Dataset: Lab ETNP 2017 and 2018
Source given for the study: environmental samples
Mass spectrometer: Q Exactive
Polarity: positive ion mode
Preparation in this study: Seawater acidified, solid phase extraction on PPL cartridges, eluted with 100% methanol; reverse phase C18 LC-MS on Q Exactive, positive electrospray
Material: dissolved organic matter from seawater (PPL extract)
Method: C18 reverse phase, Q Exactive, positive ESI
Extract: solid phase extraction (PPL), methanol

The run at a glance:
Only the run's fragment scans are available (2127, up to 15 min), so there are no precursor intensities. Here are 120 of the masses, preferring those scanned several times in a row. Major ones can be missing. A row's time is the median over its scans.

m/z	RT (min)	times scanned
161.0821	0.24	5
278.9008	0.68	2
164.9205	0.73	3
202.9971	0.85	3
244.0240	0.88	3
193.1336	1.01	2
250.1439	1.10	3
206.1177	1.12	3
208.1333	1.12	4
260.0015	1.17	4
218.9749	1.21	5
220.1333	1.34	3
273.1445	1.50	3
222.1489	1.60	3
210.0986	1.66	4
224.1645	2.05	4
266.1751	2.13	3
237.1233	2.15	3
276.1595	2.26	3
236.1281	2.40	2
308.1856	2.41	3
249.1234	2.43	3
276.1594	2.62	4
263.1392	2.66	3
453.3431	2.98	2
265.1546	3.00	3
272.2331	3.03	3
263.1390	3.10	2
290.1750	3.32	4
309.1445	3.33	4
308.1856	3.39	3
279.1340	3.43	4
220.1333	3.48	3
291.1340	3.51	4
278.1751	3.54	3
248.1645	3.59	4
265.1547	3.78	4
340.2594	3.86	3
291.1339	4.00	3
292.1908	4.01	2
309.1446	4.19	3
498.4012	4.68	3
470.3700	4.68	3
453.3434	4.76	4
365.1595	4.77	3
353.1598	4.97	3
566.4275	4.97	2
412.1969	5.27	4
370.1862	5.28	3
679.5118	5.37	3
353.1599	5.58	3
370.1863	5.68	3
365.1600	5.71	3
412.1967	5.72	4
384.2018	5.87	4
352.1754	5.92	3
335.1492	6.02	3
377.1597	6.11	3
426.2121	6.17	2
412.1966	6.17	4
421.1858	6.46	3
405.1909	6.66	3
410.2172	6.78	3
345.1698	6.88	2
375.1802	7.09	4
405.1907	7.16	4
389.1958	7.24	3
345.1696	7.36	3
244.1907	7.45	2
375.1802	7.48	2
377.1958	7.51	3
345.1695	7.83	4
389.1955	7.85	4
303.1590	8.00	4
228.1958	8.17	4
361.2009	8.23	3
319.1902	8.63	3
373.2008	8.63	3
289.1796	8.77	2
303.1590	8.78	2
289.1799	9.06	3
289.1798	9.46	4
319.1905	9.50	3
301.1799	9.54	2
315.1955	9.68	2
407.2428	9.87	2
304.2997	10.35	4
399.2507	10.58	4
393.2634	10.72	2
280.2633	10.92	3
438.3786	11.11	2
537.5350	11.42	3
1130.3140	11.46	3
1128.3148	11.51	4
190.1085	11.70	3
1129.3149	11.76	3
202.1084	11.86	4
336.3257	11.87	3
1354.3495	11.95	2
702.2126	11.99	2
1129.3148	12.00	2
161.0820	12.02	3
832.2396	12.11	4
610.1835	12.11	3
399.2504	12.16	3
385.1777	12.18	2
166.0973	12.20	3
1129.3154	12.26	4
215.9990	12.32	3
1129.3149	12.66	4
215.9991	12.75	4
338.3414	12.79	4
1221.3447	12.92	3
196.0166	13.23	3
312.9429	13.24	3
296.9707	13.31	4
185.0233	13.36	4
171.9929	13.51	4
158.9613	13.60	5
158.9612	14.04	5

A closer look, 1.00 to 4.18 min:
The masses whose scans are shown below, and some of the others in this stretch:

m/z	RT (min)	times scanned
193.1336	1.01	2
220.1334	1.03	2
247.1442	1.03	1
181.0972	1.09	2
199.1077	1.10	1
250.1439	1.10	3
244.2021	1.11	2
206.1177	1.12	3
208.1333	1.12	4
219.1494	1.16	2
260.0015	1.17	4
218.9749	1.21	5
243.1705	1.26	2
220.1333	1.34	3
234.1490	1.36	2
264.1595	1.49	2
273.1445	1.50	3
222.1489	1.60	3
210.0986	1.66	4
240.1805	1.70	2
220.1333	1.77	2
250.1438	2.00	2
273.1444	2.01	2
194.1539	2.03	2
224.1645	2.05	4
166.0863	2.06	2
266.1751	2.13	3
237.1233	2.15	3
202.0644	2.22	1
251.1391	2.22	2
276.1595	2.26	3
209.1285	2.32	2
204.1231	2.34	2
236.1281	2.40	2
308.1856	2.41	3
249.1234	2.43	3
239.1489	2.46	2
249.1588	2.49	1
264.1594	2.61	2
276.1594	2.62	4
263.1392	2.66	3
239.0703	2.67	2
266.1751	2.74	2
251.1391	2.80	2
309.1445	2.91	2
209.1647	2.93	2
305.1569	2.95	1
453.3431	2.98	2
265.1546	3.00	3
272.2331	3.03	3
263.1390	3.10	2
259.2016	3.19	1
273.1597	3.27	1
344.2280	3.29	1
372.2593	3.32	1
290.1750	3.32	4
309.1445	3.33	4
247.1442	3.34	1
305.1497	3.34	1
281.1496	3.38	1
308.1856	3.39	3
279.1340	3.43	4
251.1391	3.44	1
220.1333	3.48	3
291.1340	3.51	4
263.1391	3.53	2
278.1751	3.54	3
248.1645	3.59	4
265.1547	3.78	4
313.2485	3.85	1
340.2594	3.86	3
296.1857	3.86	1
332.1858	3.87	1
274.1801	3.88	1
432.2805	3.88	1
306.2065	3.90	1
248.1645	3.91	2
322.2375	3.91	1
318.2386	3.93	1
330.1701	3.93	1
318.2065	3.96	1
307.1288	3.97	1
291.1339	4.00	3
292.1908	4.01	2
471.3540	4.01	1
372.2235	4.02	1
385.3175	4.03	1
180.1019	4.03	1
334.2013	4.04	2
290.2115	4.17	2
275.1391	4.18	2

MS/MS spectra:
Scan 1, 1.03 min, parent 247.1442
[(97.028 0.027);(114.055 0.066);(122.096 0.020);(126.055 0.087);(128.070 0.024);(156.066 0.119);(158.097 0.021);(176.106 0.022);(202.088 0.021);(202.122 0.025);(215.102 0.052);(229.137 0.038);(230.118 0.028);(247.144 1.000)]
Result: Ion formula probably C14H19N2O2+.
Peak assignments: 247.144 precursor; 230.118 C14H16NO2+ (NH3 lost); 202.122 C13H16NO+ (CH3NO lost); 176.106 C11H14NO+ (C3H5NO lost); 158.097 C11H12N+ (C3H7NO2 lost); 128.070 C6H10NO2+; 126.055 C6H8NO2+; 122.096 C8H12N+; 114.055 C5H8NO2+; 97.028 C5H5O2+

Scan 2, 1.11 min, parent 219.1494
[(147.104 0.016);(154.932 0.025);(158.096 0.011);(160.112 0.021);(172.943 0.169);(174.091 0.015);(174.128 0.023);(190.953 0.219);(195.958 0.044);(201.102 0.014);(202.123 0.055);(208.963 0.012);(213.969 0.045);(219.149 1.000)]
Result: Ion formula probably C13H19N2O+. This spectrum alone may not be enough to confirm it.

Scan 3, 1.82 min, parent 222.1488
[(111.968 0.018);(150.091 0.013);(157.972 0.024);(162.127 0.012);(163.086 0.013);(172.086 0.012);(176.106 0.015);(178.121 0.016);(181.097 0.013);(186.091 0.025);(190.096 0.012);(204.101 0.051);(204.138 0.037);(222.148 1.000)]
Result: Ion formula C13H20NO2+; adduct and structure open.

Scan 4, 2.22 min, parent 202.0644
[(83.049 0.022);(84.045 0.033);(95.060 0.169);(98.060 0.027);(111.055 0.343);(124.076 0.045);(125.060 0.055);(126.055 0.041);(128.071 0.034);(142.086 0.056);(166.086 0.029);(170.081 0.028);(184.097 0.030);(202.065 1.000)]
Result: Ion formula probably C7H12N3O2S+.
Peak assignments: 202.065 precursor; 142.086 C7H12NO2+ (N2S lost); 128.071 C6H10NO2+ (CH2N2S lost); 126.055 C6H8NO2+ (CH4N2S lost); 124.076 C7H10NO+ (H2N2OS lost); 111.055 C5H7N2O+ (C2H5NOS lost); 98.060 C5H8NO+; 95.060 C5H7N2+; 84.045 C4H6NO+; 83.049 C5H7O+

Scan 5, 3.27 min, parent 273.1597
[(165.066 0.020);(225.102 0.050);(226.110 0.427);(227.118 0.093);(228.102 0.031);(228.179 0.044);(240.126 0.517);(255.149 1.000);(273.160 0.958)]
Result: Ion formula C16H21N2O2+; adduct and structure open.
Peak assignments: 273.160 precursor; 255.149 C16H19N2O+ (H2O lost); 240.126 C15H16N2O+•; 227.118 C14H15N2O+ (C2H6O lost); 226.110 C14H14N2O+•; 225.102 C14H13N2O+

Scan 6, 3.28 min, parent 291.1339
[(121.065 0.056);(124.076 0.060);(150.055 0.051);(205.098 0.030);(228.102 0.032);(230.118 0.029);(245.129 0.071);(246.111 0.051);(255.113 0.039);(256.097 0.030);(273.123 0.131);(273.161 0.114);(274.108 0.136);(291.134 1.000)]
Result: Ion formula C15H19N2O4+; adduct and structure open.
Peak assignments: 291.134 precursor; 274.108 C15H16NO4+ (NH3 lost); 273.123 C15H17N2O3+ (H2O lost); 256.097 C15H14NO3+ (H2O + NH3 lost); 255.113 C15H15N2O2+ (2 H2O lost); 245.129 C14H17N2O2+ (CH2O2 lost); 230.118 C14H16NO2+ (CH3NO2 lost); 228.102 C14H14NO2+ (CH5NO2 lost); 205.098 C11H13N2O2+ (C4H6O2 lost); 150.055 C8H8NO2+; 124.076 C7H10NO+; 121.065 C8H9O+

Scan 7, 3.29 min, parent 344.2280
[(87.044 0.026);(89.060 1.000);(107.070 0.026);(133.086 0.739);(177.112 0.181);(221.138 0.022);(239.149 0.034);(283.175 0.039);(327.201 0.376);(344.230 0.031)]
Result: [M+NH4]+ of C14H30O8: heptaethylene glycol, OCCOCCOCCOCCOCCOCCOCCO. Class: Organooxygen compounds.
Peak assignments: 344.230 precursor; 327.201 C14H31O8+ (NH3 lost); 177.112 C8H17O4+ from *CCOCCOCCOCCO; 133.086 C6H13O3+ from *CCOCCOCCO; 89.060 C4H9O2+ from *CCOCCO
Structure candidates for C14H30O8 [M+NH4]+, most likely first: heptaethylene glycol, OCCOCCOCCOCCOCCOCCOCCO 96%; something else 4%

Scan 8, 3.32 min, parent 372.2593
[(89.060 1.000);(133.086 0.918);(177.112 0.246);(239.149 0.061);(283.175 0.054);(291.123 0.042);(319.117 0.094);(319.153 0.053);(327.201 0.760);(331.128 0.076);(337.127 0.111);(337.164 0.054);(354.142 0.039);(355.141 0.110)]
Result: Likely formula C16H34O8 ([M+NH4]+, ion C16H38NO8+). Class: Organooxygen compounds.
Peak assignments: 327.201 C14H31O8+ (C2H7N lost); 283.175 C12H27O7+ (C4H11NO lost); 239.149 C10H23O6+; 177.112 C8H17O4+; 133.086 C6H13O3+; 89.060 C4H9O2+
Structure candidates for C16H34O8 [M+NH4]+, most likely first: CCOCCOCCOCCOCCOCCOCCOCCO 20%; something else 80%

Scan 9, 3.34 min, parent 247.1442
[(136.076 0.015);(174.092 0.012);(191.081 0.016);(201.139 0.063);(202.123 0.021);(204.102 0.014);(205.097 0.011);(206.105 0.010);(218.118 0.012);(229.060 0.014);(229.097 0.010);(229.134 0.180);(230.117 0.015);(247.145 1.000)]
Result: Ion formula C14H19N2O2+; adduct and structure open.
Peak assignments: 247.145 precursor; 230.117 C14H16NO2+ (NH3 lost); 229.134 C14H17N2O+ (H2O lost); 218.118 C13H16NO2+ (CH3N lost); 205.097 C11H13N2O2+ (C3H6 lost); 204.102 C12H14NO2+ (C2H5N lost); 202.123 C13H16NO+ (CH3NO lost); 201.139 C13H17N2+ (CH2O2 lost); 191.081 C10H11N2O2+ (C4H8 lost); 174.092 C11H12NO+ (C3H7NO lost); 136.076 C8H10NO+

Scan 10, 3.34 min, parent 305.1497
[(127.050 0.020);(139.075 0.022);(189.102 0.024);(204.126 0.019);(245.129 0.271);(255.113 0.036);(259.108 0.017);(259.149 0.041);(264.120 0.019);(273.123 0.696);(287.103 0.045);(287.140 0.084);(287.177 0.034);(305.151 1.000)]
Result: Ion formula C16H21N2O4+; adduct and structure open.
Peak assignments: 305.151 precursor; 287.140 C16H19N2O3+ (H2O lost); 273.123 C15H17N2O3+ (CH4O lost); 255.113 C15H15N2O2+; 245.129 C14H17N2O2+ (C2H4O2 lost)

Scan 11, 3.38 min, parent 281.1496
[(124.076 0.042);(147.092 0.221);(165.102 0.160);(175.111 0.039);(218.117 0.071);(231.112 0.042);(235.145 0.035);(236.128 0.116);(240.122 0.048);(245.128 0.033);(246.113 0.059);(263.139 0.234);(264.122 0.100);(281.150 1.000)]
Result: Ion formula probably C14H21N2O4+.
Peak assignments: 281.150 precursor; 263.139 C14H19N2O3+ (H2O lost); 246.113 C14H16NO3+ (H2O + NH3 lost); 245.128 C14H17N2O2+ (2 H2O lost); 236.128 C13H18NO3+ (CH3NO lost); 235.145 C13H19N2O2+ (CH2O2 lost); 231.112 C13H15N2O2+; 218.117 C13H16NO2+ (CH5NO2 lost); 175.111 C12H15O+; 165.102 C9H13N2O+; 147.092 C9H11N2+; 124.076 C7H10NO+

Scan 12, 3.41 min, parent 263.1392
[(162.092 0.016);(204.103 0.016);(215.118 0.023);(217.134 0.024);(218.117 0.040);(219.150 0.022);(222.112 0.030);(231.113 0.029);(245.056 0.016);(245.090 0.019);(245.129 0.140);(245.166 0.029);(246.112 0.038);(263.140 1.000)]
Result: Ion formula C14H19N2O3+; adduct and structure open.
Peak assignments: 263.140 precursor; 246.112 C14H16NO3+ (NH3 lost); 245.129 C14H17N2O2+ (H2O lost); 231.113 C13H15N2O2+ (CH4O lost); 222.112 C12H16NO3+ (C2H3N lost); 219.150 C13H19N2O+ (CO2 lost); 218.117 C13H16NO2+ (CH3NO lost); 217.134 C13H17N2O+ (CH2O2 lost); 215.118 C13H15N2O+ (CH4O2 lost); 204.103 C12H14NO2+ (C2H5NO lost); 162.092 C10H12NO+

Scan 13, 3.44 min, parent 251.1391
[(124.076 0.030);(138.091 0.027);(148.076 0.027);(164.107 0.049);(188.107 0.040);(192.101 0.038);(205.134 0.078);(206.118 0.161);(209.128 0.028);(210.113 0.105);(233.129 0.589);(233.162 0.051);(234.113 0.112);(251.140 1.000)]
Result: Likely formula C13H18N2O3 ([M+H]+, ion C13H19N2O3+).
Peak assignments: 251.140 precursor; 234.113 C13H16NO3+ (NH3 lost); 233.129 C13H17N2O2+ (H2O lost); 210.113 C11H16NO3+ (C2H3N lost); 209.128 C11H17N2O2+ (C2H2O lost); 206.118 C12H16NO2+ (CH3NO lost); 205.134 C12H17N2O+ (CH2O2 lost); 192.101 C11H14NO2+ (C2H5NO lost); 188.107 C12H14NO+ (CH5NO2 lost); 164.107 C10H14NO+ (C3H5NO2 lost); 148.076 C9H10NO+; 138.091 C8H12NO+; 124.076 C7H10NO+

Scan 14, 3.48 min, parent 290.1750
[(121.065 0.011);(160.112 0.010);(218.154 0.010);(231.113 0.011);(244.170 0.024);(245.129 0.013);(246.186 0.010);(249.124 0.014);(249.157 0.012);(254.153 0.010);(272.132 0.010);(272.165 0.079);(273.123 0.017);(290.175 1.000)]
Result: Ion formula C17H24NO3+; adduct and structure open.
Peak assignments: 290.175 precursor; 272.165 C17H22NO2+ (H2O lost); 254.153 C17H20NO+ (2 H2O lost); 246.186 C16H24NO+ (CO2 lost); 244.170 C16H22NO+ (CH2O2 lost); 218.154 C14H20NO+ (C3H4O2 lost); 160.112 C11H14N+; 121.065 C8H9O+

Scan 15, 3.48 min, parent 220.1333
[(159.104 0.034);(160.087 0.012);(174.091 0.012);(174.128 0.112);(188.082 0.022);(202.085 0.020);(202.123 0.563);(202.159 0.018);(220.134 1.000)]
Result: Ion formula C13H18NO2+; adduct and structure open.
Peak assignments: 220.134 precursor; 202.123 C13H16NO+ (H2O lost); 174.128 C12H16N+ (CH2O2 lost)

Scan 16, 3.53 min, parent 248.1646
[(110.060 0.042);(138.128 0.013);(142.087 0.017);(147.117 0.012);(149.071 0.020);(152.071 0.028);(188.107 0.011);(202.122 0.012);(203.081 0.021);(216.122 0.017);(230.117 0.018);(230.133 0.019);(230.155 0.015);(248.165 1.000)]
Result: Ion formula C15H22NO2+; adduct and structure open.
Peak assignments: 248.165 precursor; 230.155 C15H20NO+ (H2O lost); 188.107 C12H14NO+ (C3H8O lost); 152.071 C8H10NO2+ (C7H12 lost); 147.117 C11H15+; 142.087 C7H12NO2+; 138.128 C9H16N+; 110.060 C6H8NO+

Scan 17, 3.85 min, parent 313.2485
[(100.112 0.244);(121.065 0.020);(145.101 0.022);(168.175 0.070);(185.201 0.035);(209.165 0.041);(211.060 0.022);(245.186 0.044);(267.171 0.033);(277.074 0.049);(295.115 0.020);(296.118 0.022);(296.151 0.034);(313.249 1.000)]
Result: Likely formula C17H32N2O3 ([M+H]+, ion C17H33N2O3+). Class: Fatty Acyls. A better scan would help confirm this.
Peak assignments: 313.249 precursor; 245.186 C12H25N2O3+ (C5H8 lost); 209.165 C12H21N2O+; 185.201 C11H25N2+; 168.175 C11H22N+; 145.101 C11H13+; 121.065 C8H9O+; 100.112 C6H14N+
Structure candidates for C17H32N2O3 [M+H]+, most likely first: O=C(O)CCCCC(=O)NCCCCCCNC1CCCC1 (in silico) 16%; something else 84%

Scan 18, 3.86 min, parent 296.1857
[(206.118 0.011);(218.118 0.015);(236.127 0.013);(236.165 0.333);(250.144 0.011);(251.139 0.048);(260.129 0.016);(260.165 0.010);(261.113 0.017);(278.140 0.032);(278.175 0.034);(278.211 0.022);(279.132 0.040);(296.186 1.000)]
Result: Ion formula probably C16H26NO4+.
Peak assignments: 296.186 precursor; 278.175 C16H24NO3+ (H2O lost); 236.165 C14H22NO2+ (C2H4O2 lost); 218.118 C13H16NO2+

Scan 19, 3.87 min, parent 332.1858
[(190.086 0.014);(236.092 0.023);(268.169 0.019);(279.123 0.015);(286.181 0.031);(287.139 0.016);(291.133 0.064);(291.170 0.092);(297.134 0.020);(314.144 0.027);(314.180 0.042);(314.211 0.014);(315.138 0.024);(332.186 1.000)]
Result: Ion formula probably C19H26NO4+.

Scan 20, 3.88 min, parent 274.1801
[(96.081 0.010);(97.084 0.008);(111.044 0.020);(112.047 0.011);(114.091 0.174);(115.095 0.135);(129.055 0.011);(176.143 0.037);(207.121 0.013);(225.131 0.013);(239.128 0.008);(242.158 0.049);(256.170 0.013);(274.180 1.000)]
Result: Ion formula probably C17H24NO2+.
Peak assignments: 274.180 precursor; 256.170 C17H22NO+ (H2O lost); 176.143 C12H18N+ (C5H6O2 lost); 114.091 C6H12NO+; 111.044 C6H7O2+; 96.081 C6H10N+

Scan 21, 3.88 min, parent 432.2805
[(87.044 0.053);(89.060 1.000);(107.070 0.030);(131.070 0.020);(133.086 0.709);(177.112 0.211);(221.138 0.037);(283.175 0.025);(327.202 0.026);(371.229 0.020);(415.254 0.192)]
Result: Likely Nonaethylene glycol, OCCOCCOCCOCCOCCOCCOCCOCCOCCO (C18H38O10, [M+NH4]+). Class: Organooxygen compounds.
Peak assignments: 415.254 C18H39O10+ (NH3 lost); 177.112 C8H17O4+ from *CCOCCOCCOCCO; 133.086 C6H13O3+ from *CCOCCOCCO; 89.060 C4H9O2+ from *CCOCCO; 87.044 C4H7O2+
Structure candidates for C18H38O10 [M+NH4]+, most likely first: Nonaethylene glycol, OCCOCCOCCOCCOCCOCCOCCOCCOCCO 88%; something else 12%

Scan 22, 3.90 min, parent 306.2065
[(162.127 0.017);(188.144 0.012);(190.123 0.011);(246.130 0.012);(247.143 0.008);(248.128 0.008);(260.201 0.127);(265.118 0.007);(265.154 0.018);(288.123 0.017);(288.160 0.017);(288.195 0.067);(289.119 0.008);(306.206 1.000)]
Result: Likely formula C18H27NO3 ([M+H]+, ion C18H28NO3+).
Peak assignments: 306.206 precursor; 288.195 C18H26NO2+ (H2O lost); 260.201 C17H26NO+ (CH2O2 lost); 248.128 C14H18NO3+ (C4H10 lost); 190.123 C12H16NO+; 188.144 C13H18N+; 162.127 C11H16N+

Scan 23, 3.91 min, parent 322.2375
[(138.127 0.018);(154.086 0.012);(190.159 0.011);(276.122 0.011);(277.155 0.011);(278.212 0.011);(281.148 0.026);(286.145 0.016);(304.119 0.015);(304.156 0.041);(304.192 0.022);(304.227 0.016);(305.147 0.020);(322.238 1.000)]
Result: Ion formula probably C19H32NO3+.

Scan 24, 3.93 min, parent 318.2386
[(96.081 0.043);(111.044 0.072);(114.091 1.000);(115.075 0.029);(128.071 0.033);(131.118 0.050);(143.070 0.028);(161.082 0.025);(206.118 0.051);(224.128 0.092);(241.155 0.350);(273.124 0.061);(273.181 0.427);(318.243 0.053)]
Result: Likely formula C15H28N2O4 ([M+NH4]+, ion C15H32N3O4+).
Peak assignments: 318.243 precursor; 273.181 C13H25N2O4+ (C2H7N lost); 241.155 C12H21N2O3+; 131.118 C6H15N2O+; 114.091 C6H12NO+; 111.044 C6H7O2+; 96.081 C6H10N+

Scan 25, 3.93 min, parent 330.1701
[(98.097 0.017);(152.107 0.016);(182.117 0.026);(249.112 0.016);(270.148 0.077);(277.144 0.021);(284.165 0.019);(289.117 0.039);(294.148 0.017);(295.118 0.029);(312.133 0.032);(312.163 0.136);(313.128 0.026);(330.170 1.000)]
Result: Ion formula probably C19H24NO4+.

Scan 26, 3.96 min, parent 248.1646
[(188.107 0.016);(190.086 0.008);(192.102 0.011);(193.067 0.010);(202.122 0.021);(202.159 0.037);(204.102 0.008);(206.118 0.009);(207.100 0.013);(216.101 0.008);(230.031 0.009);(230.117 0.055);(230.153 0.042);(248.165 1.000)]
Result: Likely formula C15H21NO2 ([M+H]+, ion C15H22NO2+).
Peak assignments: 248.165 precursor; 230.153 C15H20NO+ (H2O lost); 206.118 C12H16NO2+ (C3H6 lost); 204.102 C12H14NO2+ (C3H8 lost); 202.159 C14H20N+ (CH2O2 lost); 202.122 C13H16NO+ (C2H6O lost); 192.102 C11H14NO2+ (C4H8 lost); 190.086 C11H12NO2+ (C4H10 lost); 188.107 C12H14NO+ (C3H8O lost)

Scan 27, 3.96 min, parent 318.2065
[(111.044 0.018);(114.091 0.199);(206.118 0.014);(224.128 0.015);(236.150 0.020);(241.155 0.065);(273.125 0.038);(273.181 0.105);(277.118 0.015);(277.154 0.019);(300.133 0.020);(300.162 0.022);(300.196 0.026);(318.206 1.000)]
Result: Ion formula probably C19H28NO3+. A better scan would help confirm this.

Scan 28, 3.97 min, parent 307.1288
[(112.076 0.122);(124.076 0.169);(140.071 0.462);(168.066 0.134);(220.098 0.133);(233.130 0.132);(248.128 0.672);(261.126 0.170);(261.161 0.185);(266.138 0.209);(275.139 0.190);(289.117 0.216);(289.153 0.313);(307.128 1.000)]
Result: Ion formula probably C15H19N2O5+.
Peak assignments: 307.128 precursor; 248.128 C14H18NO3+ (CHNO2 lost); 220.098 C12H14NO3+ (C3H5NO2 lost); 168.066 C8H10NO3+; 140.071 C7H10NO2+; 124.076 C7H10NO+; 112.076 C6H10NO+

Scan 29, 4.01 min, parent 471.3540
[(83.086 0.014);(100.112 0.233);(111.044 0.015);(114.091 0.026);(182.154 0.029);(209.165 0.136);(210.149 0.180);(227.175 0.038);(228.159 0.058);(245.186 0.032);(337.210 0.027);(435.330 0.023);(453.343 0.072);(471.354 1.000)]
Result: [M+H]+ of C24H46N4O5; a weak lead is NCCCCCCNC(=O)CCCCC(=O)NCCCCCCNC(=O)CCCCC(=O)O or something close to it.
Peak assignments: 471.354 precursor; 453.343 C24H45N4O4+ (H2O lost); 245.186 C12H25N2O3+; 228.159 C12H22NO3+; 227.175 C12H23N2O2+; 210.149 C12H20NO2+; 209.165 C12H21N2O+; 182.154 C11H20NO+; 114.091 C6H12NO+; 111.044 C6H7O2+; 100.112 C6H14N+; 83.086 C6H11+
Structure candidates for C24H46N4O5 [M+H]+, most likely first: NCCCCCCNC(=O)CCCCC(=O)NCCCCCCNC(=O)CCCCC(=O)O 40%; something else 60%

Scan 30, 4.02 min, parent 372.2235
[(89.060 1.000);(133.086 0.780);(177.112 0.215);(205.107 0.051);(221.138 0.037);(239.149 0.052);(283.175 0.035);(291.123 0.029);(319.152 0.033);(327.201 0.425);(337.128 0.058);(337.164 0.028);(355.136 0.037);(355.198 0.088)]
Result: Mass differences fit CH3NO to 327.201. Small ions: 133.086 C6H13O3+, 89.060 C4H9O2+. Possible markers: 133.086 (polyethylene glycol unit), 89.060 (polyethylene glycol unit). Tentative formulas, best first: C15H34NO9+, score 0.47. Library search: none.

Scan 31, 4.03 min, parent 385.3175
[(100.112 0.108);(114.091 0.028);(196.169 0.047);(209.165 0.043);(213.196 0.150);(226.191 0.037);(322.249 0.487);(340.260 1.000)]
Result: Mass differences fit C2H7N to 340.260. Tentative formulas, best first: C20H41N4O3+, score 0.76. The first would be C20H40N4O3 as [M+H]+. Assuming C20H41N4O3+: assigned ions: 340.260 C18H34N3O3+, 322.249 C18H32N3O2+, 213.196 C12H25N2O+, 209.165 C12H21N2O+, 196.169 C12H22NO+, 100.112 C6H14N+. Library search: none.

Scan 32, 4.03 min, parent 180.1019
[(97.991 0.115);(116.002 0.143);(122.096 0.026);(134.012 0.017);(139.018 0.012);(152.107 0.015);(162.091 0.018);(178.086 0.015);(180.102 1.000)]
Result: Ion formula probably C10H14NO2+.

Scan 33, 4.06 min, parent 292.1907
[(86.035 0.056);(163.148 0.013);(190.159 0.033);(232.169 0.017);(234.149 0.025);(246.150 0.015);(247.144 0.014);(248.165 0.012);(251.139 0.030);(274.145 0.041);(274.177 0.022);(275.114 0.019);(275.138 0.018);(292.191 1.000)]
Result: Ion formula probably C17H26NO3+.

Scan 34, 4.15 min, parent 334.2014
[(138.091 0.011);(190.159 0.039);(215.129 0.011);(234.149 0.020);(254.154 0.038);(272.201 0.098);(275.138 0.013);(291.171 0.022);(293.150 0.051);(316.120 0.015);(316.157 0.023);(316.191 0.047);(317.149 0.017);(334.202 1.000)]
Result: Likely formula C19H27NO4 ([M+H]+, ion C19H28NO4+).
Peak assignments: 334.202 precursor; 316.191 C19H26NO3+ (H2O lost); 272.201 C18H26NO+ (CH2O3 lost); 254.154 C17H20NO+; 234.149 C14H20NO2+; 215.129 C11H19O4+; 190.159 C13H20N+; 138.091 C8H12NO+

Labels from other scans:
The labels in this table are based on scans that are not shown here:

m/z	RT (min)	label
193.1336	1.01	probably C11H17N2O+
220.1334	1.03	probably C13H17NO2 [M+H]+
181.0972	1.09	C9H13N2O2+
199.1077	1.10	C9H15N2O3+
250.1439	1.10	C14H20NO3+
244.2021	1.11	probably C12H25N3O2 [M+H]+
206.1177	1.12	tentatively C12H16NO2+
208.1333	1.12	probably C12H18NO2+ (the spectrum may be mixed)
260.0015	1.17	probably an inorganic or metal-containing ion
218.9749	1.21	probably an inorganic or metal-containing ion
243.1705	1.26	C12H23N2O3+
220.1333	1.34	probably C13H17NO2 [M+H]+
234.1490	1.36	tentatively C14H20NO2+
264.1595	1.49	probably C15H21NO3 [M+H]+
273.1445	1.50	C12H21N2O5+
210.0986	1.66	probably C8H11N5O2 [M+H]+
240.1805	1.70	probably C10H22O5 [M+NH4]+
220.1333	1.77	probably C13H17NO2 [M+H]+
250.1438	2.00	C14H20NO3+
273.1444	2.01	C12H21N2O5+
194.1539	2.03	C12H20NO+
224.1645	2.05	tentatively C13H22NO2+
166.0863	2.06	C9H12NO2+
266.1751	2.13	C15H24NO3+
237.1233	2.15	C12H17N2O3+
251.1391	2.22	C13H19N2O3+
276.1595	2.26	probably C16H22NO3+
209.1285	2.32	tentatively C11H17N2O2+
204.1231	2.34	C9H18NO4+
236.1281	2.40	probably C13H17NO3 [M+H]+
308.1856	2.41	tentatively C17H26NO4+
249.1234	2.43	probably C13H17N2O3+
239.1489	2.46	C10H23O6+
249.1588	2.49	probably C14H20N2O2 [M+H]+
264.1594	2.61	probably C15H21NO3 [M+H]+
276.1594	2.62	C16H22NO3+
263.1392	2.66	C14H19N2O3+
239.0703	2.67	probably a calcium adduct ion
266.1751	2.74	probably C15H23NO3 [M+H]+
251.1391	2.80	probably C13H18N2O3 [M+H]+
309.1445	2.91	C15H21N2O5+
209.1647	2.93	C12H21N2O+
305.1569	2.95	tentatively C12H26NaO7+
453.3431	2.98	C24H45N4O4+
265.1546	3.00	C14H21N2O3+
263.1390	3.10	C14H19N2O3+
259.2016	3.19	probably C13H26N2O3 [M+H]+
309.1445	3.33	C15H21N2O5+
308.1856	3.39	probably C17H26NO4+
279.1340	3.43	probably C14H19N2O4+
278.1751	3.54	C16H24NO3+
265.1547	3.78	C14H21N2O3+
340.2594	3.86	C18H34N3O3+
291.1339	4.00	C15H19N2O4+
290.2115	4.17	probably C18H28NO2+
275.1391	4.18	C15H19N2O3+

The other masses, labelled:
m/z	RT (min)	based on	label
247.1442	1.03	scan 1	tentatively C14H19N2O2+
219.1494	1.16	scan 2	tentatively C13H19N2O+
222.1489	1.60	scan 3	probably C13H20NO2+
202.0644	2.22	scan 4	tentatively C7H12N3O2S+
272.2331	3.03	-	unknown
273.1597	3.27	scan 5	C16H21N2O2+
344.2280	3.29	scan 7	heptaethylene glycol, C14H30O8 [M+NH4]+, usually a lab contaminant
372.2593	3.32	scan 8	probably C16H34O8 [M+NH4]+
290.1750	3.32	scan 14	C17H24NO3+
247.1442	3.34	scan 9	C14H19N2O2+
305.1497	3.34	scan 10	C16H21N2O4+
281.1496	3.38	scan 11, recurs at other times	tentatively C14H21N2O4+ (perhaps background, or a peak's tail)
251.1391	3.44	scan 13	probably C13H18N2O3 [M+H]+
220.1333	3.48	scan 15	C13H18NO2+
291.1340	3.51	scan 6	C15H19N2O4+
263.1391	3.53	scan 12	C14H19N2O3+
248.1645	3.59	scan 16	C15H22NO2+
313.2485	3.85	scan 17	probably C17H32N2O3 [M+H]+
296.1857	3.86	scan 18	tentatively C16H26NO4+
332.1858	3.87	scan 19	tentatively C19H26NO4+
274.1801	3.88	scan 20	tentatively C17H24NO2+
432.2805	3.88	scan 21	likely Nonaethylene glycol, C18H38O10 [M+NH4]+, usually a lab contaminant
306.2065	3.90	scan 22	probably C18H27NO3 [M+H]+
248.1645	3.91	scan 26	probably C15H21NO2 [M+H]+
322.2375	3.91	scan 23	tentatively C19H32NO3+
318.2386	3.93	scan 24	probably C15H28N2O4 [M+NH4]+
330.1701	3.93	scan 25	tentatively C19H24NO4+
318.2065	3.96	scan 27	tentatively C19H28NO3+
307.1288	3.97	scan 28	tentatively C15H19N2O5+
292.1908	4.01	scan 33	tentatively C17H26NO3+
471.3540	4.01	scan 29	tentatively NCCCCCCNC(=O)CCCCC(=O)NCCCCCCNC(=O)CCCCC(=O)O or an isomer, C24H46N4O5 [M+H]+, usually a lab contaminant
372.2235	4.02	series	likely a PEG-type polymer or detergent, one of a series with steps of C2H4O
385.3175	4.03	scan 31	unknown
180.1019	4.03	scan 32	tentatively C10H14NO2+
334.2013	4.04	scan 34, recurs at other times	probably C19H27NO4 [M+H]+ (perhaps background, or a peak's tail)